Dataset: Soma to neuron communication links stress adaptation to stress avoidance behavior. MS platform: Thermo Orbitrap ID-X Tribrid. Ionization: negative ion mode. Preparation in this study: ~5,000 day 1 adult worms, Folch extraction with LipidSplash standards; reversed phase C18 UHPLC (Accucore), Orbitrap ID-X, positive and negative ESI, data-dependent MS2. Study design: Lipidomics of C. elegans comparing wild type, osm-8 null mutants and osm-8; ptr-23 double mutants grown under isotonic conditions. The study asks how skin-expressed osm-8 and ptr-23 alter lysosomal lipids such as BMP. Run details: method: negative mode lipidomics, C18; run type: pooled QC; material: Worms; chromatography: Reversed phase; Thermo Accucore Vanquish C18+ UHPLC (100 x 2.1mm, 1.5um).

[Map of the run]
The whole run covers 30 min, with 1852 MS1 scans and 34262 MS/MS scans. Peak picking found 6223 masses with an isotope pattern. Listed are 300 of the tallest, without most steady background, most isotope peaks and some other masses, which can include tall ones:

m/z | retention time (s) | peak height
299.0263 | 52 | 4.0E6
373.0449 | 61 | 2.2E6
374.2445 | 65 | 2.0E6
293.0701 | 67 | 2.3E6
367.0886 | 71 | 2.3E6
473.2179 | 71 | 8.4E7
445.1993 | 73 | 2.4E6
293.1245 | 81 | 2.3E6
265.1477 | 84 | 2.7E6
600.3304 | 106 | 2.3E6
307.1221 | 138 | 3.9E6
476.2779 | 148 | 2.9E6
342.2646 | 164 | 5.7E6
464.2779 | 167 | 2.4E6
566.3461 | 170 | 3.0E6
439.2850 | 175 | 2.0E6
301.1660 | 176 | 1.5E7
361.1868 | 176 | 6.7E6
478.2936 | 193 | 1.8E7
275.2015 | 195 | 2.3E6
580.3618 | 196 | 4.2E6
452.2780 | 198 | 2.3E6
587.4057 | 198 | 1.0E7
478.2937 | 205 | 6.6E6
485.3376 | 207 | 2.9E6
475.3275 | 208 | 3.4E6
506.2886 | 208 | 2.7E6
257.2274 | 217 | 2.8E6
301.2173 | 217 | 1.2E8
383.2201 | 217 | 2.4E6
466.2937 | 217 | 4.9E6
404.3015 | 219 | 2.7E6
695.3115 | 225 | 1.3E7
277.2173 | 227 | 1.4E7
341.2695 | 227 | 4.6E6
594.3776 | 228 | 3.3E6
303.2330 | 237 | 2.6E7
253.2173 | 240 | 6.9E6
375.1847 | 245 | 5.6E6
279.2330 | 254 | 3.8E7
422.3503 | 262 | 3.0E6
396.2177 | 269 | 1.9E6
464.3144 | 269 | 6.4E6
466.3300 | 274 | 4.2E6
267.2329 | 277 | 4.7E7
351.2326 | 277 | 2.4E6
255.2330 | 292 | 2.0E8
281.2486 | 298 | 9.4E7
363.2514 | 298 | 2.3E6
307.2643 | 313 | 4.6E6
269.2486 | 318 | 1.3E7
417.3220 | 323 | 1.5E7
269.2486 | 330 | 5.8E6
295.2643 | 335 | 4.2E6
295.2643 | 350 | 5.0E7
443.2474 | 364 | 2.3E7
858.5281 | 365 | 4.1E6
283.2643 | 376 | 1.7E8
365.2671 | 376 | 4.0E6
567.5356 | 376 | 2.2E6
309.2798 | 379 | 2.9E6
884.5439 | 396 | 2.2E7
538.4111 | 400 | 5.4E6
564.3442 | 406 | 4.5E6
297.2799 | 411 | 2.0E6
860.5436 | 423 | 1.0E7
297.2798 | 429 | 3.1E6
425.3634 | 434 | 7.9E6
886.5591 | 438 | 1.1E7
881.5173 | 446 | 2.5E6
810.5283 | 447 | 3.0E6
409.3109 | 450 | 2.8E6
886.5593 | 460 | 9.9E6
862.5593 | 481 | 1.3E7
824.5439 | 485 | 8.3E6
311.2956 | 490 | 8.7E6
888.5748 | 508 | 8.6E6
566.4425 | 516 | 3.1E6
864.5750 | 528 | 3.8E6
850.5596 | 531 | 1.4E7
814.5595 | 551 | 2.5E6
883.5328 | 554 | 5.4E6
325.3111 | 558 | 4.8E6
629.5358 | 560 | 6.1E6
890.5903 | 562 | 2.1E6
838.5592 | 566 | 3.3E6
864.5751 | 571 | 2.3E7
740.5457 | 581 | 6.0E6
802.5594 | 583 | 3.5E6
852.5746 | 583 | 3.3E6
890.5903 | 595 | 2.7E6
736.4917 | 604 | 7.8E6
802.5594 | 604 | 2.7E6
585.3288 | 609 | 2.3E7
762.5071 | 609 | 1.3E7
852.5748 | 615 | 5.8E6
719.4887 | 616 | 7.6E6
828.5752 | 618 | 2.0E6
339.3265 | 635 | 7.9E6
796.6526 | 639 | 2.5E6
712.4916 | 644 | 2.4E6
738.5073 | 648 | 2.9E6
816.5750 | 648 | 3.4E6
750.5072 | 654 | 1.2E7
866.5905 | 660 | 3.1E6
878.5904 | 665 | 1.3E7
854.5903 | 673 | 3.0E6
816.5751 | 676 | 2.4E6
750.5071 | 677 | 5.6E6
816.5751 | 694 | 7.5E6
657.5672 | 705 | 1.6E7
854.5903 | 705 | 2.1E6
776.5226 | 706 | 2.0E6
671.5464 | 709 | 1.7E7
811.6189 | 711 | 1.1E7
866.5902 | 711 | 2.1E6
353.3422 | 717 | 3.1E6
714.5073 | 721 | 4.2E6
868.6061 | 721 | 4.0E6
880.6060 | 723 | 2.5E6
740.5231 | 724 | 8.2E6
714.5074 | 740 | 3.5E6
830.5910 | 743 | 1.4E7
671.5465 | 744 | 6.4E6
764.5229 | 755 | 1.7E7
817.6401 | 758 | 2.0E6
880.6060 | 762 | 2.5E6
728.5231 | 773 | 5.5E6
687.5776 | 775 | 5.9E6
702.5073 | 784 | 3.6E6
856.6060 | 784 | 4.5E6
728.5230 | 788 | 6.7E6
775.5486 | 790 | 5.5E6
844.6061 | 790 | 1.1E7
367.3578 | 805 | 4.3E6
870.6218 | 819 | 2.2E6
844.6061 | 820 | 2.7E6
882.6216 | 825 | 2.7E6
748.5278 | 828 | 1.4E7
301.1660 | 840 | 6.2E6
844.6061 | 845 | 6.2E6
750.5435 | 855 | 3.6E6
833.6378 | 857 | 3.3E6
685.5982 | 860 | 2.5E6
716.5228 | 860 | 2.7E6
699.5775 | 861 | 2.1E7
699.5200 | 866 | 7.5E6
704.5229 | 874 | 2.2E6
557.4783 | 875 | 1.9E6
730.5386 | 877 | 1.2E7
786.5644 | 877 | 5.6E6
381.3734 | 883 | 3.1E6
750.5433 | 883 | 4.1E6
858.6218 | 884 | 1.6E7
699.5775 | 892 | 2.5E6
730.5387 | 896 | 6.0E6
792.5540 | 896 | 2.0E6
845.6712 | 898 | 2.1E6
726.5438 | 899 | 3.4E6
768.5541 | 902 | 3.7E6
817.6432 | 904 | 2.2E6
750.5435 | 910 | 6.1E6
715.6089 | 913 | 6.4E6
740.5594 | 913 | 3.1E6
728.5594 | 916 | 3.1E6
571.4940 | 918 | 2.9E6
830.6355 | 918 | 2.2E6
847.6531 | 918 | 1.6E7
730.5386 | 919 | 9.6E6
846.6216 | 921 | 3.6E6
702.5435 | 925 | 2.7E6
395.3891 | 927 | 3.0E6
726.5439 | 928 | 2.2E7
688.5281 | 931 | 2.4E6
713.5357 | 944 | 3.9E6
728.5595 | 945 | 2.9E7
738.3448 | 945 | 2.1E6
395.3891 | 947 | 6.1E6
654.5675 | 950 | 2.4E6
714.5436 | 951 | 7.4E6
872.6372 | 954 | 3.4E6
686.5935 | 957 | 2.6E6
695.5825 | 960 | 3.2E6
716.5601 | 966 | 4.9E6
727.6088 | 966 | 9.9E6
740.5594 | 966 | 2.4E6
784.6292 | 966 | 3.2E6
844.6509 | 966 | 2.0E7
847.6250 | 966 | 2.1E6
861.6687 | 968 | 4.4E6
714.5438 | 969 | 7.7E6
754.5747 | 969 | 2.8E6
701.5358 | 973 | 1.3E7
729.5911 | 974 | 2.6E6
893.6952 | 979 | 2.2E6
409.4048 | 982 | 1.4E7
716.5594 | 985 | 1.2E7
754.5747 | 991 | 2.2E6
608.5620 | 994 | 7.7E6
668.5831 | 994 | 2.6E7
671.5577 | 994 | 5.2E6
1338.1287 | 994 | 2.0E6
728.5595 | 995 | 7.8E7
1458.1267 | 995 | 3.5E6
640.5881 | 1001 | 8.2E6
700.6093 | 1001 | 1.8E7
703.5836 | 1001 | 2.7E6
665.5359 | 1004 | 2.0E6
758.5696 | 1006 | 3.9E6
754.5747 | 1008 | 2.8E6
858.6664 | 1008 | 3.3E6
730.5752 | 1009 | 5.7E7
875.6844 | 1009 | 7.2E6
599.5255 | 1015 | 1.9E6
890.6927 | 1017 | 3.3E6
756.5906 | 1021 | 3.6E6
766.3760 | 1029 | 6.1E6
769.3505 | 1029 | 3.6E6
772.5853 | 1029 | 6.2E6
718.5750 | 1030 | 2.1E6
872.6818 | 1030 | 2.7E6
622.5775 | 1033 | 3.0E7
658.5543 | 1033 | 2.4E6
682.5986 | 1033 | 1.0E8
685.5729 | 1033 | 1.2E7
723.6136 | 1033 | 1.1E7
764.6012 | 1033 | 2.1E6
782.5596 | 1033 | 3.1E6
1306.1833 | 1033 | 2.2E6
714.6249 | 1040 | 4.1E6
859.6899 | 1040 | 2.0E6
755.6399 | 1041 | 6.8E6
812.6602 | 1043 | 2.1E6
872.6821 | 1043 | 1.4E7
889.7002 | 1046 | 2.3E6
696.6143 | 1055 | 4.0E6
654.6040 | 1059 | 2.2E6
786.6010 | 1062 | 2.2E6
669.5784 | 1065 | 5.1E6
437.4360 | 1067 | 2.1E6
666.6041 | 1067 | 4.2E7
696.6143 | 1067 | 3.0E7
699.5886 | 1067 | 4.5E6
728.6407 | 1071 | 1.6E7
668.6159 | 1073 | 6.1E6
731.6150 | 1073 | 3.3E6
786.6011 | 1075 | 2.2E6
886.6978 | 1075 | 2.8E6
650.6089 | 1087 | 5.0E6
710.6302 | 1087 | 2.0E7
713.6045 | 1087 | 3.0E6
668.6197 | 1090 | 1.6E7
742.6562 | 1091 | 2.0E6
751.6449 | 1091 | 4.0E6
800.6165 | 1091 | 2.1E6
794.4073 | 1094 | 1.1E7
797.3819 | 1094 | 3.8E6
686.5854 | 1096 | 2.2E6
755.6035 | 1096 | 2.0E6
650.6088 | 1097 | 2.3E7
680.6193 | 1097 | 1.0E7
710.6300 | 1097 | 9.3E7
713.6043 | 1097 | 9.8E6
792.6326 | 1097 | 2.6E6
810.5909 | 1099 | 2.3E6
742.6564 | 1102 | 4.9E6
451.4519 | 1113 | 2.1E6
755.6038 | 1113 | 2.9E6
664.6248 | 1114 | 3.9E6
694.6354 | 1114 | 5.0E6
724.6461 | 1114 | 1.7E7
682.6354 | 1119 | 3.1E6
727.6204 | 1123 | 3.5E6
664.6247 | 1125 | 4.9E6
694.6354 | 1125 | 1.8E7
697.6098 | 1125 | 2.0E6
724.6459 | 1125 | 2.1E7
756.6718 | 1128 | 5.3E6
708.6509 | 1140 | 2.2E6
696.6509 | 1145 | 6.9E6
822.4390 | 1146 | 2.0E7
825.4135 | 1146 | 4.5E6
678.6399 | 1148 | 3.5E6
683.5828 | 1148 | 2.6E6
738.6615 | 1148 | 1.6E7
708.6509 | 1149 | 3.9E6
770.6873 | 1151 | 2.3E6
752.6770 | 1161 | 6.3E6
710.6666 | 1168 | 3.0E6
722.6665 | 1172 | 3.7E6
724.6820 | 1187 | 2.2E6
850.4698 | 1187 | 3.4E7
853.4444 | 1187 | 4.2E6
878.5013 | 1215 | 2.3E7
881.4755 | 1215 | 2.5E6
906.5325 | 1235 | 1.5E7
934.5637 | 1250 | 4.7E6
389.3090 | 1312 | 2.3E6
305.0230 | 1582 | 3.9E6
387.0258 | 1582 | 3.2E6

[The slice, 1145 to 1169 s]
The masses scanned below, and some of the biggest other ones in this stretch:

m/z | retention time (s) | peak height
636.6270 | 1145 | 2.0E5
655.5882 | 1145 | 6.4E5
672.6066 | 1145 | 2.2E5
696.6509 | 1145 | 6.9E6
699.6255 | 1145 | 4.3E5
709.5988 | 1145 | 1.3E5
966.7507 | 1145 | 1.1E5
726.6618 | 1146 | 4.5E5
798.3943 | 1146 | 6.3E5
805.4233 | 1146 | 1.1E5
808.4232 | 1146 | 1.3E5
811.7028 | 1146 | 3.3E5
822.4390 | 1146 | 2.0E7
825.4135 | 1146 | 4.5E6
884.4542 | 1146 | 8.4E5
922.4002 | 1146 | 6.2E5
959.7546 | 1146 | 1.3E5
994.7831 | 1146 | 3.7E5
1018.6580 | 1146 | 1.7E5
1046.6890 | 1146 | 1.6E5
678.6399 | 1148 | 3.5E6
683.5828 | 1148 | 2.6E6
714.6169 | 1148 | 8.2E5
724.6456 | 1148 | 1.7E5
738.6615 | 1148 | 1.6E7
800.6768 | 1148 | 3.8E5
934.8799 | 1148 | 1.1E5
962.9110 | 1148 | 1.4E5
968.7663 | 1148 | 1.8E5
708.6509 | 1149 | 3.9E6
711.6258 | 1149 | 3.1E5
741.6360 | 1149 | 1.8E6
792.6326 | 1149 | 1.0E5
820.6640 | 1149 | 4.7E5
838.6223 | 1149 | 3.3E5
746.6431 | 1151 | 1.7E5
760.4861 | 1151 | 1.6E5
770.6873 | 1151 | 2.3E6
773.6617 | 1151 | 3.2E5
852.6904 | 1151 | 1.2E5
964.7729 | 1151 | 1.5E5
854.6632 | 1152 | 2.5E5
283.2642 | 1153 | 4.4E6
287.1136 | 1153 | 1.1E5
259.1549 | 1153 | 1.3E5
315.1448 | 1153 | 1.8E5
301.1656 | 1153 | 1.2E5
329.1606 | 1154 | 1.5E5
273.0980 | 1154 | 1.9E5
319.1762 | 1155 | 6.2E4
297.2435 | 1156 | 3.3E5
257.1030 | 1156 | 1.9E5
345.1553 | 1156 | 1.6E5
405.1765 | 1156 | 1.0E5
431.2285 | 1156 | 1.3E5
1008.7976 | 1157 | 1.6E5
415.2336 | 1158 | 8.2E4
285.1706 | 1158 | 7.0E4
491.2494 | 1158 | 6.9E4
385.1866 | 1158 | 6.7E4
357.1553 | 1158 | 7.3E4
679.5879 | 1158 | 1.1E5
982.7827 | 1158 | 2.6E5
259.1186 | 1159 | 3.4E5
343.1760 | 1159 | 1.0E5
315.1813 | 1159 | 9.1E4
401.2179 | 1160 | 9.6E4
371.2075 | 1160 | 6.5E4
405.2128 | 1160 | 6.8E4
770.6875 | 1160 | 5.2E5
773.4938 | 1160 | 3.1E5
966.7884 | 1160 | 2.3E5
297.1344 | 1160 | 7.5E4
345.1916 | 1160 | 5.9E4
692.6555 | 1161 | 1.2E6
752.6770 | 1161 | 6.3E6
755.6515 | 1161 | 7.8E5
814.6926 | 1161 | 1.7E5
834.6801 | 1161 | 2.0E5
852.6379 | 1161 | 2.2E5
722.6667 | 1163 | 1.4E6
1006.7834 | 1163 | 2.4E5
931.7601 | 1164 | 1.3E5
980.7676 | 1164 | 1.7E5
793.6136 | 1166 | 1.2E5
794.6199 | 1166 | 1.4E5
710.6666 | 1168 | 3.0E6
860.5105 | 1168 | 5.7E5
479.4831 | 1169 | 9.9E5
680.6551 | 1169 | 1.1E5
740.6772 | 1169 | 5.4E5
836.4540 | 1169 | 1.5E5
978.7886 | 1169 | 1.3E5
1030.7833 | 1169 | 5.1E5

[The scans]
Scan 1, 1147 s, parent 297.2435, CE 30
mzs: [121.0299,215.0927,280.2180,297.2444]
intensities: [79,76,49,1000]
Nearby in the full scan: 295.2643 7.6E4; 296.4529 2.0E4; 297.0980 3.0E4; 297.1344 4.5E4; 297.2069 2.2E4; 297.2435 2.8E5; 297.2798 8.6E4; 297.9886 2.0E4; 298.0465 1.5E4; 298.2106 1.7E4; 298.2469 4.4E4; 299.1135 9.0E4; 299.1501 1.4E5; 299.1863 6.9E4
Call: The ion is C18H33O3-. A better scan would help confirm this.

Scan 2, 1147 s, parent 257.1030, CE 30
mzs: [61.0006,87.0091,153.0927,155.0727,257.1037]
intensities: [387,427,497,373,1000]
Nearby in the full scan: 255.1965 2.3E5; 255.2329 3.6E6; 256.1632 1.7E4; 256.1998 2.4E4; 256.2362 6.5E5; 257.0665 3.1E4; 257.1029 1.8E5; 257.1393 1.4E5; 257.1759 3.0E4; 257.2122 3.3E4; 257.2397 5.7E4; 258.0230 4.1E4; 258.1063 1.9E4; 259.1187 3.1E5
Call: Ion formula probably C12H17O6-. The spectrum may be mixed.
Assigned peaks:
  m/z 87.0091 C3H3O3-
  m/z 153.0927 C9H13O2-
  m/z 257.1037 C12H17O6- (precursor)

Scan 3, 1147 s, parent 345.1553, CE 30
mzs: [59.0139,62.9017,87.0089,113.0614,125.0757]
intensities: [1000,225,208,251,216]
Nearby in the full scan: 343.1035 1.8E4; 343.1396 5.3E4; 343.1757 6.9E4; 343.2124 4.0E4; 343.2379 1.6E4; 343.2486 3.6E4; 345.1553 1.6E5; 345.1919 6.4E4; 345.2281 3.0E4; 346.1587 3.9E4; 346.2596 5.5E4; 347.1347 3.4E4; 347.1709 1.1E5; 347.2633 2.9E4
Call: Ion formula probably C16H25O8-.
Assigned peaks:
  m/z 59.0139 C2H3O2-
  m/z 87.0089 C3H3O3-
  m/z 113.0614 C6H9O2-

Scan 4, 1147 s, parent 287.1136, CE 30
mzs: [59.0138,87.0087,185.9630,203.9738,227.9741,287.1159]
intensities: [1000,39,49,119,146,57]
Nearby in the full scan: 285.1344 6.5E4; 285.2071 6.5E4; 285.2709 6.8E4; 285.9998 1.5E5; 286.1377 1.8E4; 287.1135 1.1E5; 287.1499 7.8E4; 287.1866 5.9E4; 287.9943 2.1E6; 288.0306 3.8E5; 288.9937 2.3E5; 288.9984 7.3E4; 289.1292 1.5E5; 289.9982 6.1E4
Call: Ion formula probably C13H19O7-. The spectrum may be mixed.
Assigned peaks:
  m/z 59.0138 C2H3O2-
  m/z 287.1159 C13H19O7- (precursor)

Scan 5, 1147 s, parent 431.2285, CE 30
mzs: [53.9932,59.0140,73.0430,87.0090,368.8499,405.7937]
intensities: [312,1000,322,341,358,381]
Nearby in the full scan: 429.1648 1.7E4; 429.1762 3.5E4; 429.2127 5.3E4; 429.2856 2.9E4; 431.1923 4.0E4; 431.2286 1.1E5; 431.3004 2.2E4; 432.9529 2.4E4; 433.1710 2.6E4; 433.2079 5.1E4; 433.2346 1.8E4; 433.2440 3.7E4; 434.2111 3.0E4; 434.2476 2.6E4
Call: The ion is C21H35O9-. A better scan would help confirm this. Much of the strong signal is not assigned to this ion.

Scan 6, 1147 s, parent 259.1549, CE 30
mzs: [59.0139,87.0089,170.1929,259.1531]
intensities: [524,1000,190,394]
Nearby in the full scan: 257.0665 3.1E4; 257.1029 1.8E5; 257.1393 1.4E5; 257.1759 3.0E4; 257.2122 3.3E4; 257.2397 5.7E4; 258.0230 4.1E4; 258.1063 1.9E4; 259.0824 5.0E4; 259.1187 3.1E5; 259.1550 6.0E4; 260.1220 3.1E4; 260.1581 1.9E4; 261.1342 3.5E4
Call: C13H23O5-; most likely C13H24O5 as [M-H]-. No structure assigned. The spectrum may be mixed.
Assigned peaks:
  m/z 59.0139 C2H3O2-
  m/z 87.0089 C3H3O3-
  m/z 259.1531 C13H23O5- (precursor)

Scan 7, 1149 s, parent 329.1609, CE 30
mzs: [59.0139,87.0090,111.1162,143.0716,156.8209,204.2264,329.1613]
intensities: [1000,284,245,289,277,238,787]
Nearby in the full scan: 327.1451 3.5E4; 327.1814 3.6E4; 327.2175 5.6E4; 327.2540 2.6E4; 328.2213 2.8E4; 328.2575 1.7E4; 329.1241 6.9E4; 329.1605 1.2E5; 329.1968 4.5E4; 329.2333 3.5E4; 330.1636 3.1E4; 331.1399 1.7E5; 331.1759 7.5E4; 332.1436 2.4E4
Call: The ion is C16H25O7-. A better scan would help confirm this. The spectrum may be mixed.
Assigned peaks:
  m/z 59.0139 C2H3O2-
  m/z 87.0090 C3H3O3-
  m/z 143.0716 C7H11O3-
  m/z 329.1613 C16H25O7- (precursor)

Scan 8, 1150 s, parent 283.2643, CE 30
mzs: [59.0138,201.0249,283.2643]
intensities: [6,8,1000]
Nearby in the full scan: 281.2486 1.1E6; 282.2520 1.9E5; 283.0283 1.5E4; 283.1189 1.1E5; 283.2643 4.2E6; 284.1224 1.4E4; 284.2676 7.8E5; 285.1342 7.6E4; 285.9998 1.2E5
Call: The ion is C18H35O2-.

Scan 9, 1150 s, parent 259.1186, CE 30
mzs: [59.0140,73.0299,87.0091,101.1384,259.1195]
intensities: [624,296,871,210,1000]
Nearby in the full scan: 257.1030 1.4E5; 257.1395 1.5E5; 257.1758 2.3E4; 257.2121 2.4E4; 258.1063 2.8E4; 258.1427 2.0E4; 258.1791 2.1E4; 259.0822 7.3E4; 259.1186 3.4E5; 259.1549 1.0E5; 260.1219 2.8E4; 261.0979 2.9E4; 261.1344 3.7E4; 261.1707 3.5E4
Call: The ion is C12H19O6-.
Assigned peaks:
  m/z 59.0140 C2H3O2-
  m/z 73.0299 C3H5O2-
  m/z 87.0091 C3H3O3-
  m/z 259.1195 C12H19O6- (precursor)

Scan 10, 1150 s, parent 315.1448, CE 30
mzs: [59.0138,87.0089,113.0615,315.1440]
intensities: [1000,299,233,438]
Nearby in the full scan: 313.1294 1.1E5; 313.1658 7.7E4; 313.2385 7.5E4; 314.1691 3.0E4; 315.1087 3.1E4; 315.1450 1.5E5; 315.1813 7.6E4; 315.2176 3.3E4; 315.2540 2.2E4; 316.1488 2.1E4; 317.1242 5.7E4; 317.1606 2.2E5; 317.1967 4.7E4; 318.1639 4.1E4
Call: Ion formula probably C15H23O7-. The spectrum may be mixed.
Assigned peaks:
  m/z 59.0138 C2H3O2-
  m/z 87.0089 C3H3O3-
  m/z 113.0615 C6H9O2-
  m/z 315.1440 C15H23O7- (precursor)

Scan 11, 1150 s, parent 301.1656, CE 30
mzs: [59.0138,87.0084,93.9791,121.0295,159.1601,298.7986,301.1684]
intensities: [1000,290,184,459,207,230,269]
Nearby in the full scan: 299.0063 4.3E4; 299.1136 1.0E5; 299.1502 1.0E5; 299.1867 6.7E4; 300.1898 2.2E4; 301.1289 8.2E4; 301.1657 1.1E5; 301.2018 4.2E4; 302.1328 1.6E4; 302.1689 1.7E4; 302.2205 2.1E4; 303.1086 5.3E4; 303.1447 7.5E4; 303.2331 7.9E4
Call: The ion is C15H25O6-.
Assigned peaks:
  m/z 59.0138 C2H3O2-
  m/z 87.0084 C3H3O3-
  m/z 121.0295 C7H5O2-
  m/z 301.1684 C15H25O6- (precursor)

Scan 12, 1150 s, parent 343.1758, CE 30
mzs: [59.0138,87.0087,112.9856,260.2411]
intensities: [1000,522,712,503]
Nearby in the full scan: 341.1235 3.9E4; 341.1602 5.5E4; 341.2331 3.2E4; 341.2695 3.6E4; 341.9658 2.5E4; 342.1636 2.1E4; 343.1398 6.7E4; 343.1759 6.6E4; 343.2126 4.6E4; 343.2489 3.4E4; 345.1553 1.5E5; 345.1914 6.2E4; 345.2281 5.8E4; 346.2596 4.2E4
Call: The ion is C17H27O7-.
Assigned peaks:
  m/z 59.0138 C2H3O2-
  m/z 87.0087 C3H3O3-

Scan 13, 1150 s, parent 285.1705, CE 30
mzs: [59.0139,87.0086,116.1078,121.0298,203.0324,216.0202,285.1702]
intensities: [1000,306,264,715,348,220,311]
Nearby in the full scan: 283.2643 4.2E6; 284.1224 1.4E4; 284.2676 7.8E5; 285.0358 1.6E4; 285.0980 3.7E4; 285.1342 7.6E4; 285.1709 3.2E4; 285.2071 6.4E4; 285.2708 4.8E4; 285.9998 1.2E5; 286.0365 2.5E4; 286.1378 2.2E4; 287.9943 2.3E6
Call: Ion formula probably C15H25O5-. The spectrum may be mixed.
Assigned peaks:
  m/z 59.0139 C2H3O2-
  m/z 87.0086 C3H3O3-
  m/z 121.0298 C7H5O2-
  m/z 285.1702 C15H25O5- (precursor)

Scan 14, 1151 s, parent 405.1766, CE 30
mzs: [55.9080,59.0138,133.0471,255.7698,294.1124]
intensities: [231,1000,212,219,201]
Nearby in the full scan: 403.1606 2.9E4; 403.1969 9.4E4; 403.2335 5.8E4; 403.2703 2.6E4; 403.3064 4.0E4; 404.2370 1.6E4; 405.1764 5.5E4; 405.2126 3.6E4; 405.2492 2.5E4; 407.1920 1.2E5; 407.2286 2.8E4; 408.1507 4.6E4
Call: Ion formula probably C18H29O10-. A better scan would help confirm this. The spectrum may be mixed.
Assigned peaks:
  m/z 59.0138 C2H3O2-

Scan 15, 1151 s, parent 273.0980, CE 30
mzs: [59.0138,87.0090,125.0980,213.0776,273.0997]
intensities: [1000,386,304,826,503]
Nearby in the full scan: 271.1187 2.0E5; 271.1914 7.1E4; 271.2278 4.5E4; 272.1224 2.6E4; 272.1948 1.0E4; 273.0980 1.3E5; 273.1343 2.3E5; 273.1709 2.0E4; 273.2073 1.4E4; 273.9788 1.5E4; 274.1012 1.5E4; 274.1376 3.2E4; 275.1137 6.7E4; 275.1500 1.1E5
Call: The ion is C12H17O7-.
Assigned peaks:
  m/z 59.0138 C2H3O2-
  m/z 87.0090 C3H3O3-
  m/z 125.0980 C8H13O-
  m/z 213.0776 C10H13O5-
  m/z 273.0997 C12H17O7- (precursor)

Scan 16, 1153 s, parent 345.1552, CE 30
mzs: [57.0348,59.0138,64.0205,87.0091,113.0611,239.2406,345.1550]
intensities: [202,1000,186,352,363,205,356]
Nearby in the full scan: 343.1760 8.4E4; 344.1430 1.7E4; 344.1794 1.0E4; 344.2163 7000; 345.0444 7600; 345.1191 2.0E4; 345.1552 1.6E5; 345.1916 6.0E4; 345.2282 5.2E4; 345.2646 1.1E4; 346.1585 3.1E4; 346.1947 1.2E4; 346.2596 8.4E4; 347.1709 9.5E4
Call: The ion is C16H25O8-.
Assigned peaks:
  m/z 57.0348 C3H5O-
  m/z 59.0138 C2H3O2-
  m/z 87.0091 C3H3O3-
  m/z 113.0611 C6H9O2-
  m/z 345.1550 C16H25O8- (precursor)

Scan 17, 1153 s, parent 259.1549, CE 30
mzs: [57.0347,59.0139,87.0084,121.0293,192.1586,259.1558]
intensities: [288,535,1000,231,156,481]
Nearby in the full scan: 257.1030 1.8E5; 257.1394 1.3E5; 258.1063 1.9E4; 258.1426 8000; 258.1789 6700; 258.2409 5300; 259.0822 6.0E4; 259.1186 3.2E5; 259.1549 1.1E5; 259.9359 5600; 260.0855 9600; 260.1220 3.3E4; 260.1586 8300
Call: The ion is C13H23O5-.
Assigned peaks:
  m/z 57.0347 C3H5O-
  m/z 59.0139 C2H3O2-
  m/z 87.0084 C3H3O3-
  m/z 121.0293 C7H5O2-
  m/z 259.1558 C13H23O5- (precursor)

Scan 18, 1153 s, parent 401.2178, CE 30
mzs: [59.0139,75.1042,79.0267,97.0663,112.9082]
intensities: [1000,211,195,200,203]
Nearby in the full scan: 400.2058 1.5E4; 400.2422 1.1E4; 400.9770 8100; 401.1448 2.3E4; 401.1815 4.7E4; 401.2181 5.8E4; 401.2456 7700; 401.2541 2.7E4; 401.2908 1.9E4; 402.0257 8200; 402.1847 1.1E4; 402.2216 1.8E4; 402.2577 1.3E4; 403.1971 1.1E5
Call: The ion is C20H33O8-.
Assigned peaks:
  m/z 59.0139 C2H3O2-
  m/z 97.0663 C6H9O-

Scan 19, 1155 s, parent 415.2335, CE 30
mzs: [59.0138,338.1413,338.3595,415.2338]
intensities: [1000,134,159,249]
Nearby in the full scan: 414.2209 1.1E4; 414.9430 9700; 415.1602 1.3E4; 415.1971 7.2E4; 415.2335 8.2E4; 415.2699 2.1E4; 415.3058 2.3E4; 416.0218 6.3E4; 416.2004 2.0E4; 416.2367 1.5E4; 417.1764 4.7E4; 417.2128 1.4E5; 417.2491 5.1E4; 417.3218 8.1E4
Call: Ion formula probably C21H35O8-. The spectrum may be mixed.
Assigned peaks:
  m/z 59.0138 C2H3O2-
  m/z 415.2338 C21H35O8- (precursor)

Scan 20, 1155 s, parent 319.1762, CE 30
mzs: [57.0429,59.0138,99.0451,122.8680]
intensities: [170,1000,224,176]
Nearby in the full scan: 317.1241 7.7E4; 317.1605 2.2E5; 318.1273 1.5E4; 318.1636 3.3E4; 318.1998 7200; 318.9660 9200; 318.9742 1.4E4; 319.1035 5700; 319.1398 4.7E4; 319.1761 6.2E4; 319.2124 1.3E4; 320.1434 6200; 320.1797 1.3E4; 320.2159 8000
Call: Ion formula probably C15H27O7-. The spectrum may be mixed.
Assigned peaks:
  m/z 59.0138 C2H3O2-
  m/z 99.0451 C5H7O2-

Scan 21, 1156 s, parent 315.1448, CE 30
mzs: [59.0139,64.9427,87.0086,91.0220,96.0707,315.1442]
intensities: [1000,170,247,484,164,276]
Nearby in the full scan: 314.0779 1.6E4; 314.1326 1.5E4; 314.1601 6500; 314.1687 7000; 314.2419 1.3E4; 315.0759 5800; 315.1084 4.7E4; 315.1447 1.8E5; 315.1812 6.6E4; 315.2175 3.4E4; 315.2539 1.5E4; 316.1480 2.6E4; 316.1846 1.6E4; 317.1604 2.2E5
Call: Ion formula probably C15H23O7-. A better scan would help confirm this.
Assigned peaks:
  m/z 59.0139 C2H3O2-
  m/z 87.0086 C3H3O3-
  m/z 315.1442 C15H23O7- (precursor)

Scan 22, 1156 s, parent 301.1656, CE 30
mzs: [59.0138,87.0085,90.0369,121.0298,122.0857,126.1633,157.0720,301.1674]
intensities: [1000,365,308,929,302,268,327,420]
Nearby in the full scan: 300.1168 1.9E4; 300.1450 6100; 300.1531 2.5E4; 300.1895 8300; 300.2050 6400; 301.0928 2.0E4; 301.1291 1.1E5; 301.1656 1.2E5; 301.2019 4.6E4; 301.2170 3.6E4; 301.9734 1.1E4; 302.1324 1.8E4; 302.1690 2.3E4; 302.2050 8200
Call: Ion formula probably C15H25O6-. The spectrum may be mixed.
Assigned peaks:
  m/z 59.0138 C2H3O2-
  m/z 87.0085 C3H3O3-
  m/z 121.0298 C7H5O2-
  m/z 301.1674 C15H25O6- (precursor)

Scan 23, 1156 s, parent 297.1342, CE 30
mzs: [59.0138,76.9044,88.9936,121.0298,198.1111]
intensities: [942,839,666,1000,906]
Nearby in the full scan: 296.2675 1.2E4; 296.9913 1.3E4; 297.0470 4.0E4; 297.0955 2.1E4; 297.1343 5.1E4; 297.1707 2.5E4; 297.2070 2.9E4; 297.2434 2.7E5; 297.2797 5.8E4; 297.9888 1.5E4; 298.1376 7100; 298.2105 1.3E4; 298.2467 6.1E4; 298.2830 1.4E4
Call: The ion is C15H21O6-. A better scan would help confirm this. The spectrum may be mixed.

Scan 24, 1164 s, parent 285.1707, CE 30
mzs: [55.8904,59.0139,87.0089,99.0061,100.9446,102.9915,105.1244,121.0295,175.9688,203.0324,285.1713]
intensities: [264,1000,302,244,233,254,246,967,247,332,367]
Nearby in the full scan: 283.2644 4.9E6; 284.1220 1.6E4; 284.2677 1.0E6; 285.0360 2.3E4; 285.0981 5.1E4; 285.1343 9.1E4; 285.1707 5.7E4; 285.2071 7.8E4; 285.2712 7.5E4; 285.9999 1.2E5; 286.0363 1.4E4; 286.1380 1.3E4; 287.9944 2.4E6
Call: The ion is C15H25O5-. A better scan would help confirm this. The spectrum may be mixed.
Assigned peaks:
  m/z 59.0139 C2H3O2-
  m/z 87.0089 C3H3O3-
  m/z 121.0295 C7H5O2-
  m/z 285.1713 C15H25O5- (precursor)

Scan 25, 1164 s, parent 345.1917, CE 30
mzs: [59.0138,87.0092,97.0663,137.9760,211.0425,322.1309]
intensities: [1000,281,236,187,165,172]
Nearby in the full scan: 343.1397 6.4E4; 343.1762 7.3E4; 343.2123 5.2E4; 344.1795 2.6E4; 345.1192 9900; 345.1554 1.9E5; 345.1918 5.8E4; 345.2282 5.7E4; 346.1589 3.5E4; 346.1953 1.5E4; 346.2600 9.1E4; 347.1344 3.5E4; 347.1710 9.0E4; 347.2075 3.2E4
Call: Ion formula probably C17H29O7-. The spectrum may be mixed.
Assigned peaks:
  m/z 59.0138 C2H3O2-
  m/z 87.0092 C3H3O3-
  m/z 97.0663 C6H9O-

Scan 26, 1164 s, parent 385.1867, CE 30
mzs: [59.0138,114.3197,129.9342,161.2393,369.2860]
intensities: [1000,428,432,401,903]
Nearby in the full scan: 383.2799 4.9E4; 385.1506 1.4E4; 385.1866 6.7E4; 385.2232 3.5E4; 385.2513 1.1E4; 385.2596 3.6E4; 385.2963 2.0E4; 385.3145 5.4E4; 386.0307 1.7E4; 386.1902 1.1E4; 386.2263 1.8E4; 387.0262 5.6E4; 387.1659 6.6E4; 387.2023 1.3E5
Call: Ion formula probably C19H29O8-. A better scan would help confirm this. Much of the strong signal is not assigned to this ion. The spectrum may be mixed.

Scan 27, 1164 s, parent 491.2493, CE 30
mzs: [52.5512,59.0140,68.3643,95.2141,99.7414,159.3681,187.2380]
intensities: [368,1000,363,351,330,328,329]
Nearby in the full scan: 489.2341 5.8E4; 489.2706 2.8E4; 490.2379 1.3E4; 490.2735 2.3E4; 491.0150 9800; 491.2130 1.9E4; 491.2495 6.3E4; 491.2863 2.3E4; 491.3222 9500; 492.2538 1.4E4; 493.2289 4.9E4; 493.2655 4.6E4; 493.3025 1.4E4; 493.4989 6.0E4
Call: The ion is C23H39O11-. Another ion of the same compound would help confirm this. Much of the strong signal is not assigned to this ion.

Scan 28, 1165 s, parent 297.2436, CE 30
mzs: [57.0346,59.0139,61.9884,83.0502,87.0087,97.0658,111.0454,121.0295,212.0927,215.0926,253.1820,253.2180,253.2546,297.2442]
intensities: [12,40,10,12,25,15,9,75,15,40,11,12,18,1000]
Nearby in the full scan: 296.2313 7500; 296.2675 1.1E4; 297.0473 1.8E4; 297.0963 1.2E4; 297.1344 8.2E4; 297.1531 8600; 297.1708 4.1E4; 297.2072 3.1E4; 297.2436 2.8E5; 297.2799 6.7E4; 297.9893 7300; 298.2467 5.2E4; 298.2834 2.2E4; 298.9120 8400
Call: The ion is C18H33O3-.
Assigned peaks:
  m/z 57.0346 C3H5O-
  m/z 59.0139 C2H3O2-
  m/z 83.0502 C5H7O-
  m/z 87.0087 C3H3O3-
  m/z 97.0658 C6H9O-
  m/z 111.0454 C6H7O2-
  m/z 253.2180 C16H29O2-
  m/z 253.2546 C17H33O-
  m/z 297.2442 C18H33O3- (precursor)

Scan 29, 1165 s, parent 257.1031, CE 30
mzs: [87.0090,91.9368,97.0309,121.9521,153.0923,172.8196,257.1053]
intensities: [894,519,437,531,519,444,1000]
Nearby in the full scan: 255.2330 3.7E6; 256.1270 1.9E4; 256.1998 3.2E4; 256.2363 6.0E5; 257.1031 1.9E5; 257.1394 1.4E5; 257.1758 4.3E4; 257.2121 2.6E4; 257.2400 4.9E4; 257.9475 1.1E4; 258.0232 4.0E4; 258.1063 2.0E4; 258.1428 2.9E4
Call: The ion is C12H17O6-. A better scan would help confirm this. The spectrum may be mixed.

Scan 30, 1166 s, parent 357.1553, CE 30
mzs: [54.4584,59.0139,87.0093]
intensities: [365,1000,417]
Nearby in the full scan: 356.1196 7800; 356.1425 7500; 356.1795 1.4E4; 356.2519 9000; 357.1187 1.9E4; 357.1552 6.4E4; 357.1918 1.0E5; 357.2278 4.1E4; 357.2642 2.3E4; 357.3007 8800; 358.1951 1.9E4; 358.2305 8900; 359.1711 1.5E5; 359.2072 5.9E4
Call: The ion is C17H25O8-. The spectrum may be mixed.
Assigned peaks:
  m/z 59.0139 C2H3O2-
  m/z 87.0093 C3H3O3-

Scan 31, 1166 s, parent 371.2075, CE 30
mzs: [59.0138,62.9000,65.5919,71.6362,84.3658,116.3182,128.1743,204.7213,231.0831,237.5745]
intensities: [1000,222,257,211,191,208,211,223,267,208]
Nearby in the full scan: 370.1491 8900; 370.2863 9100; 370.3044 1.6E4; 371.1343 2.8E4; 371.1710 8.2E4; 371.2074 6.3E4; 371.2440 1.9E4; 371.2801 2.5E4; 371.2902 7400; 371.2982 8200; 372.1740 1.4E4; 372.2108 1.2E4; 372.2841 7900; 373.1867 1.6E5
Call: Ion formula probably C19H31O7-. Much of the strong signal is not assigned to this ion. The spectrum may be mixed.

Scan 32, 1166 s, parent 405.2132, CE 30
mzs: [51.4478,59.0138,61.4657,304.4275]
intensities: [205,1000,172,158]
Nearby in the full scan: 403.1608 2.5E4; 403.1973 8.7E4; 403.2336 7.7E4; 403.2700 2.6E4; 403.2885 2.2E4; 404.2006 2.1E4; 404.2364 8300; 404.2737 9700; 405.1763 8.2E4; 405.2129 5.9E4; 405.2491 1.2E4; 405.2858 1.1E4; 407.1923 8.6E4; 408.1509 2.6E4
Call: Ion formula probably C19H33O9-. A better scan would help confirm this. The spectrum may be mixed.
Assigned peaks:
  m/z 59.0138 C2H3O2-

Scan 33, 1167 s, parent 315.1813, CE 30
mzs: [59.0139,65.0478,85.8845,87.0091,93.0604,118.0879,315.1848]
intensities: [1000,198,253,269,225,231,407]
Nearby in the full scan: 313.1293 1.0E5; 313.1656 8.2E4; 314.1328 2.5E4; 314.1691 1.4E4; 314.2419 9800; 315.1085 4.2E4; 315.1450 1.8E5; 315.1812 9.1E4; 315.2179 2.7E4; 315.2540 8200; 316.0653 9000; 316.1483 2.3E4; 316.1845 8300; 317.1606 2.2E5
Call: The ion is C16H27O6-. A better scan would help confirm this. The spectrum may be mixed.
Assigned peaks:
  m/z 59.0139 C2H3O2-
  m/z 87.0091 C3H3O3-
  m/z 315.1848 C16H27O6- (precursor)

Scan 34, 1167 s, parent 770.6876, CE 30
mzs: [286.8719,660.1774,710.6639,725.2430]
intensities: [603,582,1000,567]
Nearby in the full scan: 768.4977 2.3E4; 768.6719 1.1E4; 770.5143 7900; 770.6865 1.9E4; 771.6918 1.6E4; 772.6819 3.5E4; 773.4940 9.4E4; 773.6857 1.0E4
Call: Ion formula probably C46H92NO7-. Much of the strong signal is not assigned to this ion.

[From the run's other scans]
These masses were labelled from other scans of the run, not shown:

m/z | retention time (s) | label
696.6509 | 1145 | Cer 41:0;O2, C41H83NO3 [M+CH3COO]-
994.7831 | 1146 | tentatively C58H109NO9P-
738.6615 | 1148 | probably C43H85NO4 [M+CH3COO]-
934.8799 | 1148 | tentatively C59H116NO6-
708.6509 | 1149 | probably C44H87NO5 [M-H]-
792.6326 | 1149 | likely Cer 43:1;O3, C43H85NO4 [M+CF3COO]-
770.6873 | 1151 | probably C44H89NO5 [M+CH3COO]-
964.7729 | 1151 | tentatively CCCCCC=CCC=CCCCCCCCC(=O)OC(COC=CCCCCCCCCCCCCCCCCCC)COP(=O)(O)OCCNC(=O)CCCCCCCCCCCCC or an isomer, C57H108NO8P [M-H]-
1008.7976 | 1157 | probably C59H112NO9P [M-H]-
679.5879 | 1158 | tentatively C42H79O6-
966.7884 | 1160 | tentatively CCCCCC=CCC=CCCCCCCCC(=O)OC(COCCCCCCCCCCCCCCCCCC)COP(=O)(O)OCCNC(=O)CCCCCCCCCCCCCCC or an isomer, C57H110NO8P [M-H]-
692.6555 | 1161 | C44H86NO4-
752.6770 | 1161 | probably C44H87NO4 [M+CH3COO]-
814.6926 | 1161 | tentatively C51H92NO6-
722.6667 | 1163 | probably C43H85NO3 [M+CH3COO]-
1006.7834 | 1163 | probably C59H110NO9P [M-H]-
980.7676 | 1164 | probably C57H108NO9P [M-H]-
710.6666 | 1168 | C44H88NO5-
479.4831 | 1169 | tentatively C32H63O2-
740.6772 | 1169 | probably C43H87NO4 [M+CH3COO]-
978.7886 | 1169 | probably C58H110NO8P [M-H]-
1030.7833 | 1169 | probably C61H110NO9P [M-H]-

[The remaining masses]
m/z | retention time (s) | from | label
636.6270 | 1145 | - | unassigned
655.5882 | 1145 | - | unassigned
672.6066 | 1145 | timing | probably [M+Cl]- of the molecule that gives 696.6509 (Cer 41:0;O2)
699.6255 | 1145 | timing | probably [M+NO3]- of the molecule that gives 696.6509 (Cer 41:0;O2)
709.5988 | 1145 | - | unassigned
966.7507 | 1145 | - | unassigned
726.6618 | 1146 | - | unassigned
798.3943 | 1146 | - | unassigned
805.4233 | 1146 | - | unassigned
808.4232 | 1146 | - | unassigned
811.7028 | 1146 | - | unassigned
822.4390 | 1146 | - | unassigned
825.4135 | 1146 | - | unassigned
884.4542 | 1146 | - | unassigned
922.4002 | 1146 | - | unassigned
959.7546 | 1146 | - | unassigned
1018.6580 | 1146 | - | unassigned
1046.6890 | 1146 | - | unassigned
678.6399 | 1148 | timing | probably [M-H]- of the molecule that gives 792.6326 (likely Cer 43:1;O3)
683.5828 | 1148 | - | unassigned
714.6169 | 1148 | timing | probably [M+Cl]- of the molecule that gives 792.6326 (likely Cer 43:1;O3)
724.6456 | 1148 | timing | probably [M+HCOO]- of the molecule that gives 792.6326 (likely Cer 43:1;O3)
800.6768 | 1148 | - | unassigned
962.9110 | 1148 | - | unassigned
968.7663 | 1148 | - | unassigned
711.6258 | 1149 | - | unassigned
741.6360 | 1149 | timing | probably [M+NO3]- of the molecule that gives 792.6326 (likely Cer 43:1;O3)
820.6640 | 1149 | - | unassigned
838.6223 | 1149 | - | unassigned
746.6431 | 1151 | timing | probably [M+Cl]- of the molecule that gives 770.6873 (C44H89NO5)
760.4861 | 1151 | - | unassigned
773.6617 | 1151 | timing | probably [M+NO3]- of the molecule that gives 770.6873 (C44H89NO5)
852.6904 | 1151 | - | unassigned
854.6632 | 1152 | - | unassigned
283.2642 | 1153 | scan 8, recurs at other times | probably C18H35O2- (perhaps background, or a peak's tail)
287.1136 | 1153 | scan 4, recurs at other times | tentatively C13H19O7- (the spectrum may be mixed) (perhaps background, or a peak's tail)
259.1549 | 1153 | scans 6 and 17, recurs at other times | probably C13H24O5 [M-H]- (the spectrum may be mixed) (perhaps background, or a peak's tail)
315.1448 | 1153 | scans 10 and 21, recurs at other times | tentatively C15H23O7- (the spectrum may be mixed) (perhaps background, or a peak's tail)
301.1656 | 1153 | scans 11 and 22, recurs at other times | C15H25O6- (perhaps background, or a peak's tail)
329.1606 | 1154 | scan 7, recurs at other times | probably C16H25O7- (the spectrum may be mixed) (perhaps background, or a peak's tail)
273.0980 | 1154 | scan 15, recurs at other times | C12H17O7- (perhaps background, or a peak's tail)
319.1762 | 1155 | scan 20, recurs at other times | tentatively C15H27O7- (the spectrum may be mixed) (perhaps background, or a peak's tail)
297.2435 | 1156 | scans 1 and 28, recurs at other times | probably C18H33O3- (perhaps background, or a peak's tail)
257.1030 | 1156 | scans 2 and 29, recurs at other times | tentatively C12H17O6- (the spectrum may be mixed) (perhaps background, or a peak's tail)
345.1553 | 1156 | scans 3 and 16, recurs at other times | tentatively C16H25O8- (perhaps background, or a peak's tail)
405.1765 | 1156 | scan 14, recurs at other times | tentatively C18H29O10- (the spectrum may be mixed) (perhaps background, or a peak's tail)
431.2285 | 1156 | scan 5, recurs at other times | probably C21H35O9- (the spectrum may be mixed) (perhaps background, or a peak's tail)
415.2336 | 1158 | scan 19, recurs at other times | tentatively C21H35O8- (the spectrum may be mixed) (perhaps background, or a peak's tail)
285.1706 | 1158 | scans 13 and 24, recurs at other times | tentatively C15H25O5- (the spectrum may be mixed) (perhaps background, or a peak's tail)
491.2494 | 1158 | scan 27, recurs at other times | probably C23H39O11- (the spectrum may be mixed) (perhaps background, or a peak's tail)
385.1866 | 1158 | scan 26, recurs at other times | tentatively C19H29O8- (the spectrum may be mixed) (perhaps background, or a peak's tail)
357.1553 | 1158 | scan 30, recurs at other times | C17H25O8- (the spectrum may be mixed) (perhaps background, or a peak's tail)
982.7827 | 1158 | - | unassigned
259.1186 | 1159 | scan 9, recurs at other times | C12H19O6- (perhaps background, or a peak's tail)
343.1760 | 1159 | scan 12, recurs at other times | C17H27O7- (perhaps background, or a peak's tail)
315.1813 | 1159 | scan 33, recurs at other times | probably C16H27O6- (the spectrum may be mixed) (perhaps background, or a peak's tail)
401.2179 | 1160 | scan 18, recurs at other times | C20H33O8- (perhaps background, or a peak's tail)
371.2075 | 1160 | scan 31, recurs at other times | tentatively C19H31O7- (the spectrum may be mixed) (perhaps background, or a peak's tail)
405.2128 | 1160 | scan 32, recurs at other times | tentatively C19H33O9- (the spectrum may be mixed) (perhaps background, or a peak's tail)
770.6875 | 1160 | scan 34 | tentatively C46H92NO7- (the spectrum may be mixed)
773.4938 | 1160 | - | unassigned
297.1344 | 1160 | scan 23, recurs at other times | probably C15H21O6- (the spectrum may be mixed) (perhaps background, or a peak's tail)
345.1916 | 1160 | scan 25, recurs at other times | tentatively C17H29O7- (the spectrum may be mixed) (perhaps background, or a peak's tail)
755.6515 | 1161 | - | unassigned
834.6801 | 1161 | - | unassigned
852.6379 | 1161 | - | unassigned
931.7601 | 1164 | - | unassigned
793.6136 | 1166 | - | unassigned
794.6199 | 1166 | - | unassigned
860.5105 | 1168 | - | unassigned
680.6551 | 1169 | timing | probably [M-H]- of the molecule that gives 740.6772 (C43H87NO4)
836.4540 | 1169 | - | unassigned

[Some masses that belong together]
- At 1145 s, 3 masses probably come from one molecule, Cer 41:0;O2 (C41H83NO3): 696.6509 [M+CH3COO]-, 672.6066 [M+Cl]- and 699.6255 [M+NO3]-.
- At 1149 s, 5 masses probably come from one molecule, likely Cer 43:1;O3 (C43H85NO4): 792.6326 [M+CF3COO]-, 678.6399 [M-H]-, 724.6456 [M+HCOO]-, 714.6169 [M+Cl]- and 741.6360 [M+NO3]-.
- At 1151 s, 3 masses probably come from one molecule, C44H89NO5: 770.6873 [M+CH3COO]-, 746.6431 [M+Cl]- and 773.6617 [M+NO3]-.
- At 1169 s, 2 masses probably come from one molecule, C43H87NO4: 740.6772 [M+CH3COO]- and 680.6551 [M-H]-.